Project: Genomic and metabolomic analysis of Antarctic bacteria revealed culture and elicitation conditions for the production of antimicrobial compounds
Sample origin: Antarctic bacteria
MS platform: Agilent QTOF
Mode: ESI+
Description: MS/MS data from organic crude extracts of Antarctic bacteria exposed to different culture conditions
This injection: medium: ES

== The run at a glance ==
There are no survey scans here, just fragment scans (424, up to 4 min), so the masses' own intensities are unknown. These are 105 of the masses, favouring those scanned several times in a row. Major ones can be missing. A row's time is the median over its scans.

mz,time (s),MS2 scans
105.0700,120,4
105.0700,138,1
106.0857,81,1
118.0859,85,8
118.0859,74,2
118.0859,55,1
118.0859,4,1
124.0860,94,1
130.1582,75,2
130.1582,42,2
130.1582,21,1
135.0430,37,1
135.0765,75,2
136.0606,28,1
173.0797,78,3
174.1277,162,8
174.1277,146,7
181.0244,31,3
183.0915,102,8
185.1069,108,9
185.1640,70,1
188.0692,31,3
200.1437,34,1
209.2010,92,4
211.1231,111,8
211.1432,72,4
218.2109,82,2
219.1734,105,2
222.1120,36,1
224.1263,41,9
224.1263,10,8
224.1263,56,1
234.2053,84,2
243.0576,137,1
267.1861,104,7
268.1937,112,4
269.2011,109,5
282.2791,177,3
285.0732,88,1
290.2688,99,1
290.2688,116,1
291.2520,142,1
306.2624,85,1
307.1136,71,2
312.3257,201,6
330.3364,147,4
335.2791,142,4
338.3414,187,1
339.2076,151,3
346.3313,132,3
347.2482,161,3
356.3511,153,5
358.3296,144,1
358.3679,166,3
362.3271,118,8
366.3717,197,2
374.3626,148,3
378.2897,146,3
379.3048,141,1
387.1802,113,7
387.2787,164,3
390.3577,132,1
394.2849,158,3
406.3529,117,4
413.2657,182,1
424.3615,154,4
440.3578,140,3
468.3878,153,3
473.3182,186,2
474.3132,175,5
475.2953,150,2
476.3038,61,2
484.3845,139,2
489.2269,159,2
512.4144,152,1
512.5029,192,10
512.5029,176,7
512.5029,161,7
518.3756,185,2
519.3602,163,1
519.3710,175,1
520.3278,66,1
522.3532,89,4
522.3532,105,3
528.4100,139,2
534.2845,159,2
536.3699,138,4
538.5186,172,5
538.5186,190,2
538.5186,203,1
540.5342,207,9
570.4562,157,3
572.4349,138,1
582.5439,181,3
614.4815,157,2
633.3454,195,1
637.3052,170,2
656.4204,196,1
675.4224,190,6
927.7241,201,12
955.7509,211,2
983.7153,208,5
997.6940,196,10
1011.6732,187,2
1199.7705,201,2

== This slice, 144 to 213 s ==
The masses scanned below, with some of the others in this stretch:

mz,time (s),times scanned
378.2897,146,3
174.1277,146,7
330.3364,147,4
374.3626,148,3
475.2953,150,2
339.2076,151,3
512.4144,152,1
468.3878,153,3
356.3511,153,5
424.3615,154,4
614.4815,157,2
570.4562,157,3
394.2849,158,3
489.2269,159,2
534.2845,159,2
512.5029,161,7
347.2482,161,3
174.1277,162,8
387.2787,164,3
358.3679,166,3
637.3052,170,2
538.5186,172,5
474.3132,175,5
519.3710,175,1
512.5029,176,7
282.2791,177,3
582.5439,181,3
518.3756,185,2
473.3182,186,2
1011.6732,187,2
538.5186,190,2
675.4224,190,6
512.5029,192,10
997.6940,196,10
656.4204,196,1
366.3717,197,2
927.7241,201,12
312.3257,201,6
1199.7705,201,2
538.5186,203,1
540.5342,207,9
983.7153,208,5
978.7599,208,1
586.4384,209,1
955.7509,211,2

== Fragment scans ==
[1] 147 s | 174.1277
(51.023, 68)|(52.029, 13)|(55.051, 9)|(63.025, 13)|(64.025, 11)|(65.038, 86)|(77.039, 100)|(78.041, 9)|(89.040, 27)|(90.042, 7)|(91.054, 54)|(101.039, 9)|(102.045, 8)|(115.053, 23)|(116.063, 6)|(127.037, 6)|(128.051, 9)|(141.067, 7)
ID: The ion is C12H16N+. (p = 1.00).
Assigned peaks: 115.053: C9H7+ loss of C3H9N | 101.039: C8H5+ loss of C4H11N | 91.054: C7H7+ loss of C5H9N | 89.040: C7H5+ loss of C5H11N | 77.039: C6H5+ loss of C6H11N | 65.038: C5H5+ | 51.023: C4H3+

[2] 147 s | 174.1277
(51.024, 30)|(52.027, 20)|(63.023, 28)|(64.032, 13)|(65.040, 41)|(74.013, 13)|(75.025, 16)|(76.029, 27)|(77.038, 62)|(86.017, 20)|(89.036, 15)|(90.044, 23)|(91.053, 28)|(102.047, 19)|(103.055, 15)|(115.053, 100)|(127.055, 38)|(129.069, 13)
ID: The ion is C12H16N+. (p = 1.00).
Assigned peaks: 129.069: C10H9+ loss of C2H7N | 115.053: C9H7+ loss of C3H9N | 103.055: C8H7+ loss of C4H9N | 91.053: C7H7+ loss of C5H9N | 77.038: C6H5+ loss of C6H11N | 65.040: C5H5+ | 63.023: C5H3+ | 51.024: C4H3+

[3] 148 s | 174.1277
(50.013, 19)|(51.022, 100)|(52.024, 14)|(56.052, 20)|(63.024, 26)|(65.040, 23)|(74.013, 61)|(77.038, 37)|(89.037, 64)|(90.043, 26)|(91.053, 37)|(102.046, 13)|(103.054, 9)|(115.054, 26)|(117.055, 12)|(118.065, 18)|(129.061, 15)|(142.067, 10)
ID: C12H16N+; most likely C12H15N as [M+H]+. No structure assigned. (p = 0.95).
Ranked candidates for C12H15N [M+H]+: 2,2,4-Trimethyl-1,2-dihydroquinoline, CC1=CC(C)(C)Nc2ccccc21 0.21 | 3-butyl-1H-indole, CCCCc1c[nH]c2ccccc12 0.11 | MPTP, CN1CC=C(c2ccccc2)CC1 0.09 | other 0.59
Assigned peaks: 118.065: C8H8N+ loss of C4H8 | 115.054: C9H7+ loss of C3H9N | 103.054: C8H7+ loss of C4H9N | 91.053: C7H7+ loss of C5H9N | 89.037: C7H5+ loss of C5H11N | 77.038: C6H5+ loss of C6H11N | 63.024: C5H3+ | 51.022: C4H3+

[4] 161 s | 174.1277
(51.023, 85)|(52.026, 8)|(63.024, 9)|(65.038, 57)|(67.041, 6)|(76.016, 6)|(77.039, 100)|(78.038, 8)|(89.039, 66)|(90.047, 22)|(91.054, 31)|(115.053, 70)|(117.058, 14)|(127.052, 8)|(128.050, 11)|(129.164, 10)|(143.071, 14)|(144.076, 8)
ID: The ion is C12H16N+. (p = 1.00).
Assigned peaks: 115.053: C9H7+ loss of C3H9N | 91.054: C7H7+ loss of C5H9N | 89.039: C7H5+ loss of C5H11N | 77.039: C6H5+ loss of C6H11N | 65.038: C5H5+ | 63.024: C5H3+ | 51.023: C4H3+

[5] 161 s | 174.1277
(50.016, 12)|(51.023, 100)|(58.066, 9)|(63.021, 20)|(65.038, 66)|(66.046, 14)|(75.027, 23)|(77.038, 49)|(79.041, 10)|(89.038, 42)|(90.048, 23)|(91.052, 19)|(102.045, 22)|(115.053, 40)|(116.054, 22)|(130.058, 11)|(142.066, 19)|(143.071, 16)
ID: The ion is C12H16N+. (p = 1.00).
Assigned peaks: 115.053: C9H7+ loss of C3H9N | 89.038: C7H5+ loss of C5H11N | 77.038: C6H5+ loss of C6H11N | 65.038: C5H5+ | 58.066: C3H8N+ | 51.023: C4H3+

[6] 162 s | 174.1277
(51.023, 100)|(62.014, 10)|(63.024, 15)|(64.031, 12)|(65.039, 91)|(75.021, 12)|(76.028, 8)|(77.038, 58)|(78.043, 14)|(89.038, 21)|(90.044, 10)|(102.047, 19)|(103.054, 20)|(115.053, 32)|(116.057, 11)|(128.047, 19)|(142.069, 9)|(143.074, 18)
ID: The ion is C12H16N+. (p = 1.00).
Assigned peaks: 115.053: C9H7+ loss of C3H9N | 103.054: C8H7+ loss of C4H9N | 89.038: C7H5+ loss of C5H11N | 77.038: C6H5+ loss of C6H11N | 65.039: C5H5+ | 63.024: C5H3+ | 51.023: C4H3+

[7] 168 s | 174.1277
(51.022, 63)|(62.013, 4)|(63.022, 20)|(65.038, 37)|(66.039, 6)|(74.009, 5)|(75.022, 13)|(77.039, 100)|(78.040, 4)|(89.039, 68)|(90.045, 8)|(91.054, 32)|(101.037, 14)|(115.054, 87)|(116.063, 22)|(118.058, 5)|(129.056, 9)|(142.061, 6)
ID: Level 3: C12H15N | [M+H]+ | 2,2,4-Trimethyl-1,2-dihydroquinoline or isomer | CC1=CC(C)(C)Nc2ccccc21.
Assigned peaks: 115.054: C9H7+ loss of C3H9N | 101.037: C8H5+ loss of C4H11N | 91.054: C7H7+ loss of C5H9N | 89.039: C7H5+ loss of C5H11N | 77.039: C6H5+ loss of C6H11N | 65.038: C5H5+ | 63.022: C5H3+ | 51.022: C4H3+

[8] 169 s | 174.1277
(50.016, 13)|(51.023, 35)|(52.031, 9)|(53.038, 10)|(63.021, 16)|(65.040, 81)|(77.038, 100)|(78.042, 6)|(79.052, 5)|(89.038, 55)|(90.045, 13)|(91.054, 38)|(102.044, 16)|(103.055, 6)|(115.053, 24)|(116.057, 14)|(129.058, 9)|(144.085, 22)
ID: The ion is C12H16N+. (p = 1.00).
Assigned peaks: 115.053: C9H7+ loss of C3H9N | 103.055: C8H7+ loss of C4H9N | 91.054: C7H7+ loss of C5H9N | 89.038: C7H5+ loss of C5H11N | 77.038: C6H5+ loss of C6H11N | 65.040: C5H5+ | 53.038: C4H5+ | 51.023: C4H3+

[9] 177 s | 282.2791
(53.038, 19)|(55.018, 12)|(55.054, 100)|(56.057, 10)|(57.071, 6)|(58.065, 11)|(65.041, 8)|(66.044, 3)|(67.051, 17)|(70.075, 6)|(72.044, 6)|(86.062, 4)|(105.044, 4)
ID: C18H36NO+; most likely C18H35NO as [M+H]+. No structure assigned. (p = 0.93).
Assigned peaks: 72.044: C3H6NO+ | 58.065: C3H8N+ | 55.054: C4H7+ | 55.018: C3H3O+ | 53.038: C4H5+

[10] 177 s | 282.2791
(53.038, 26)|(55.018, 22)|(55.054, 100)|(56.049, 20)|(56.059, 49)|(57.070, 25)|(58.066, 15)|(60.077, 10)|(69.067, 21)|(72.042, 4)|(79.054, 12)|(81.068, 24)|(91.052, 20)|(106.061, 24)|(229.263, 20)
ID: C18H36NO+; most likely C18H35NO as [M+H]+. No structure assigned. (p = 0.91).
Assigned peaks: 91.052: C7H7+ | 81.068: C6H9+ | 79.054: C6H7+ | 57.070: C4H9+ | 56.049: C3H6N+ | 55.054: C4H7+ | 55.018: C3H3O+ | 53.038: C4H5+

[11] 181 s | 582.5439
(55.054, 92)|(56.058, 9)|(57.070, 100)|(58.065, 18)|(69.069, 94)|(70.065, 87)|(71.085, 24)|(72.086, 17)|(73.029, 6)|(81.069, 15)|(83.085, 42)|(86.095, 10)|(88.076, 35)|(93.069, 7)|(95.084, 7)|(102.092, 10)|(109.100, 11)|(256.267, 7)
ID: Best ion formula, uncertain: C36H72NO4+. (p = 0.63).
Assigned peaks: 109.100: C8H13+ | 102.092: C5H12NO+ | 95.084: C7H11+ | 93.069: C7H9+ | 88.076: C4H10NO+ | 86.095: C5H12N+ | 83.085: C6H11+ | 81.069: C6H9+ | 73.029: C3H5O2+ | 71.085: C5H11+ | 70.065: C4H8N+ | 69.069: C5H9+ | 58.065: C3H8N+ | 57.070: C4H9+ | 55.054: C4H7+

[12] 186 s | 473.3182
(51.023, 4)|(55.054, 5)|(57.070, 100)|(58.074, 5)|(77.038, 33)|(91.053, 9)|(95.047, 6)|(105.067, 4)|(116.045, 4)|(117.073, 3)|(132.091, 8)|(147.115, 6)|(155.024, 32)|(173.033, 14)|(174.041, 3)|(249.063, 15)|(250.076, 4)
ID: The ion is C29H46O3P+. (p = 0.98). Class: Benzene and substituted derivatives.
Assigned peaks: 91.053: C7H7+ | 77.038: C6H5+ | 57.070: C4H9+ | 55.054: C4H7+ | 51.023: C4H3+

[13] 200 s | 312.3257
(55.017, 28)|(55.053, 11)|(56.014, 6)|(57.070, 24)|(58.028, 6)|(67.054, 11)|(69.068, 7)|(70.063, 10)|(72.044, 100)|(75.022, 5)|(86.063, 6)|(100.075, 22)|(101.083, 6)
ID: C20H42NO+; most likely C20H41NO as [M+H]+. No structure assigned. (p = 0.96).
Ranked candidates for C20H41NO [M+H]+: N,N-dimethyloctadecanamide, CCCCCCCCCCCCCCCCCC(=O)N(C)C 0.43 | other 0.57
Assigned peaks: 100.075: C5H10NO+ | 72.044: C3H6NO+ | 67.054: C5H7+ | 58.028: C2H4NO+ | 57.070: C4H9+ | 55.053: C4H7+ | 55.017: C3H3O+

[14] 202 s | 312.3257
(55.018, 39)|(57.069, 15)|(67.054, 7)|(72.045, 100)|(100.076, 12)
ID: C20H42NO+; most likely C20H41NO as [M+H]+. No structure assigned. (p = 0.93).
Assigned peaks: 100.076: C5H10NO+ | 72.045: C3H6NO+ | 67.054: C5H7+ | 57.069: C4H9+ | 55.018: C3H3O+

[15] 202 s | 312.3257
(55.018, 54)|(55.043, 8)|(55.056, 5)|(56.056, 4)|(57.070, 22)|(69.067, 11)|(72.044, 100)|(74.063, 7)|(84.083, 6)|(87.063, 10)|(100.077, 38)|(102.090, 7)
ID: C20H42NO+; most likely C20H41NO as [M+H]+. No structure assigned. (p = 0.96). Class: Fatty Acyls.
Ranked candidates for C20H41NO [M+H]+: N,N-dimethyloctadecanamide, CCCCCCCCCCCCCCCCCC(=O)N(C)C 0.43 | other 0.57
Assigned peaks: 102.090: C5H12NO+ | 100.077: C5H10NO+ | 72.044: C3H6NO+ | 57.070: C4H9+ | 55.018: C3H3O+

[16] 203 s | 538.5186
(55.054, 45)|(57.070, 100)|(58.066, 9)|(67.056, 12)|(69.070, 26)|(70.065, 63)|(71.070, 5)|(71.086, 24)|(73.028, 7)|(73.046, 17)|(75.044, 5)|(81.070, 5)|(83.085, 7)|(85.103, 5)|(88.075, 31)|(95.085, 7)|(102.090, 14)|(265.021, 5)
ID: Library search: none. Tentative formulas, best first: C34H68NO3+, score 0.48. By mass alone: 95.085 C7H11+, 88.075 C4H10NO+, 83.085 C6H11+, 81.070 C6H9+, 75.044 C3H7O2+, 73.028 C3H5O2+, 71.086 C5H11+, 70.065 C4H8N+, 69.070 C5H9+, 58.066 C3H8N+, 57.070 C4H9+, 55.054 C4H7+. Often a marker: 70.065 (proline immonium); isomers are possible.

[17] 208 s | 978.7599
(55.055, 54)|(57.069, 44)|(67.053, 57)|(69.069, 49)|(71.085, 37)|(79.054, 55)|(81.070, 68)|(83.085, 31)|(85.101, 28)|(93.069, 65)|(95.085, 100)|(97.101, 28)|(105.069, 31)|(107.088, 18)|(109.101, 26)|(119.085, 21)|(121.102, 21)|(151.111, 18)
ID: Best ion formula, uncertain: C57H104NO11+. (p = 0.67).
Assigned peaks: 151.111: C10H15O+ | 121.102: C9H13+ | 119.085: C9H11+ | 109.101: C8H13+ | 105.069: C8H9+ | 97.101: C7H13+ | 95.085: C7H11+ | 93.069: C7H9+ | 85.101: C6H13+ | 83.085: C6H11+ | 81.070: C6H9+ | 79.054: C6H7+ | 71.085: C5H11+ | 69.069: C5H9+ | 67.053: C5H7+ | 57.069: C4H9+ | 55.055: C4H7+

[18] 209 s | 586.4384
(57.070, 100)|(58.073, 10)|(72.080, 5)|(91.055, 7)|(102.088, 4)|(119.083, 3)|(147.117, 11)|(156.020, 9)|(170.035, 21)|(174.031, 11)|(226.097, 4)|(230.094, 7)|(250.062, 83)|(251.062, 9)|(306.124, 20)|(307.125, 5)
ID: Best ion formula, uncertain: C36H61NO3P+. (p = 0.54). Class: Benzene and substituted derivatives.
Assigned peaks: 174.031: C6H9NO3P+ | 147.117: C11H15+ | 91.055: C7H7+ | 72.080: C4H10N+ | 57.070: C4H9+

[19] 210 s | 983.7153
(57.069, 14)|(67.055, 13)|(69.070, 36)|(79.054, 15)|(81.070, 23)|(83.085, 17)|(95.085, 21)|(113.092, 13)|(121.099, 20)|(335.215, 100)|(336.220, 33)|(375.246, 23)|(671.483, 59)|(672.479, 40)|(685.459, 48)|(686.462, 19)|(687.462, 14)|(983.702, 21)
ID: C57H100NaO11+; most likely C57H100O11 as [M+Na]+. No structure assigned. (p = 0.94).
Assigned peaks: 983.702: C57H100NaO11+ precursor | 375.246: C21H36NaO4+ | 335.215: C18H32NaO4+ | 95.085: C7H11+ | 83.085: C6H11+ | 81.070: C6H9+ | 79.054: C6H7+ | 69.070: C5H9+ | 67.055: C5H7+ | 57.069: C4H9+

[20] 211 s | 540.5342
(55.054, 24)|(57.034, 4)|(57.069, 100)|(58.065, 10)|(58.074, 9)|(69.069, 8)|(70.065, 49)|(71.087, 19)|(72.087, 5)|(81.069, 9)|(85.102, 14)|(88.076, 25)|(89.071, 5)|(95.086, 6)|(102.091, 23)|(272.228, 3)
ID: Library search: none. Tentative formulas, best first: C34H70NO3+, score 0.77. The first would be C34H69NO3 as [M+H]+. Assuming C34H70NO3+: assigned product ions: 102.091 C5H12NO+, 95.086 C7H11+, 88.076 C4H10NO+, 85.102 C6H13+, 81.069 C6H9+, 71.087 C5H11+, 70.065 C4H8N+, 69.069 C5H9+, 58.065 C3H8N+, 57.069 C4H9+, 57.034 C3H5O+, 55.054 C4H7+.

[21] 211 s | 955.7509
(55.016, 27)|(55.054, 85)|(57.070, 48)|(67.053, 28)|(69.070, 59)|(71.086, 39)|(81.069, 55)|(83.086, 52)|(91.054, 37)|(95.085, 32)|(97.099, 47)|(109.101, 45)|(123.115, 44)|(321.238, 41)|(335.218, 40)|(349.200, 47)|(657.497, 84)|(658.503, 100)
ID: Best ion formula, uncertain: C57H104NaO9+.
Assigned peaks: 657.497: C37H69O9+ | 109.101: C8H13+ | 97.099: C7H13+ | 95.085: C7H11+ | 91.054: C7H7+ | 83.086: C6H11+ | 71.086: C5H11+ | 69.070: C5H9+ | 57.070: C4H9+ | 55.054: C4H7+ | 55.016: CH4NaO+

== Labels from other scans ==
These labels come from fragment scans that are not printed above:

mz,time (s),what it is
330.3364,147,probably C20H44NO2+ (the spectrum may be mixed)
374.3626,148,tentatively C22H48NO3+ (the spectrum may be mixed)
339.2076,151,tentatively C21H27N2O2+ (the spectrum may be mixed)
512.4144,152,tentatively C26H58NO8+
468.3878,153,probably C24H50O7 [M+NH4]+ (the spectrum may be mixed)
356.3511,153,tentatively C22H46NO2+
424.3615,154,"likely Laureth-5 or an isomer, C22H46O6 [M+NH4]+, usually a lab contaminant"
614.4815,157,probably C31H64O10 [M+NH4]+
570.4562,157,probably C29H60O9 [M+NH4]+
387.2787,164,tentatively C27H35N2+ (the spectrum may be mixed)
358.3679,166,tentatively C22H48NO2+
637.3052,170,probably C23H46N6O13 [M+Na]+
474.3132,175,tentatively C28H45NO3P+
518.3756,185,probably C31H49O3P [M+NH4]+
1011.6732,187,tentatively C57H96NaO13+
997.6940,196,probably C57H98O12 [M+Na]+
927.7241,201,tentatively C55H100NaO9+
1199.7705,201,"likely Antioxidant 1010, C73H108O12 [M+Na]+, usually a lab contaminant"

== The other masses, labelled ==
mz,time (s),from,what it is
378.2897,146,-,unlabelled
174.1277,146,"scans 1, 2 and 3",probably C12H15N [M+H]+
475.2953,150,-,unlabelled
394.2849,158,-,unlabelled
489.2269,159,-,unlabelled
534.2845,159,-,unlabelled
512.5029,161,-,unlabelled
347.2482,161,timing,"probably [2M+H]+ of the molecule that gives 174.1277 (tentatively 2,2,4-Trimethyl-1,2-dihydroquinoline or an isomer), usually a lab contaminant"
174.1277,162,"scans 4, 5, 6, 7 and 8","tentatively 2,2,4-Trimethyl-1,2-dihydroquinoline or an isomer, C12H15N [M+H]+, usually a lab contaminant"
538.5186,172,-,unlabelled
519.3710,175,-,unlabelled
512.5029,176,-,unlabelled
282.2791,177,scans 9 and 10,probably C18H35NO [M+H]+
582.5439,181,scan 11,tentatively C36H72NO4+
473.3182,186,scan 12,C29H46O3P+
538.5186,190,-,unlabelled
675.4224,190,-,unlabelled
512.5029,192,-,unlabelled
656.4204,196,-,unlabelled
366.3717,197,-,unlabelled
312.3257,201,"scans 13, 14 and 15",probably C20H41NO [M+H]+
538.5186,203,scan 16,unlabelled
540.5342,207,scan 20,unlabelled
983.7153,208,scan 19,probably C57H100O11 [M+Na]+
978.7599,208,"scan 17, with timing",probably [M+NH4]+ of the molecule that gives 983.7153 (C57H100O11)
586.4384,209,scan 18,tentatively C36H61NO3P+
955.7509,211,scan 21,tentatively C57H104NaO9+

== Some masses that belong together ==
- At 162 s, 2 masses probably come from one molecule, tentatively 2,2,4-Trimethyl-1,2-dihydroquinoline or an isomer (C12H15N), usually a lab contaminant: 174.1277 [M+H]+ and 347.2482 [2M+H]+.
- At 208 s, 2 masses probably come from one molecule, C57H100O11: 983.7153 [M+Na]+ and 978.7599 [M+NH4]+.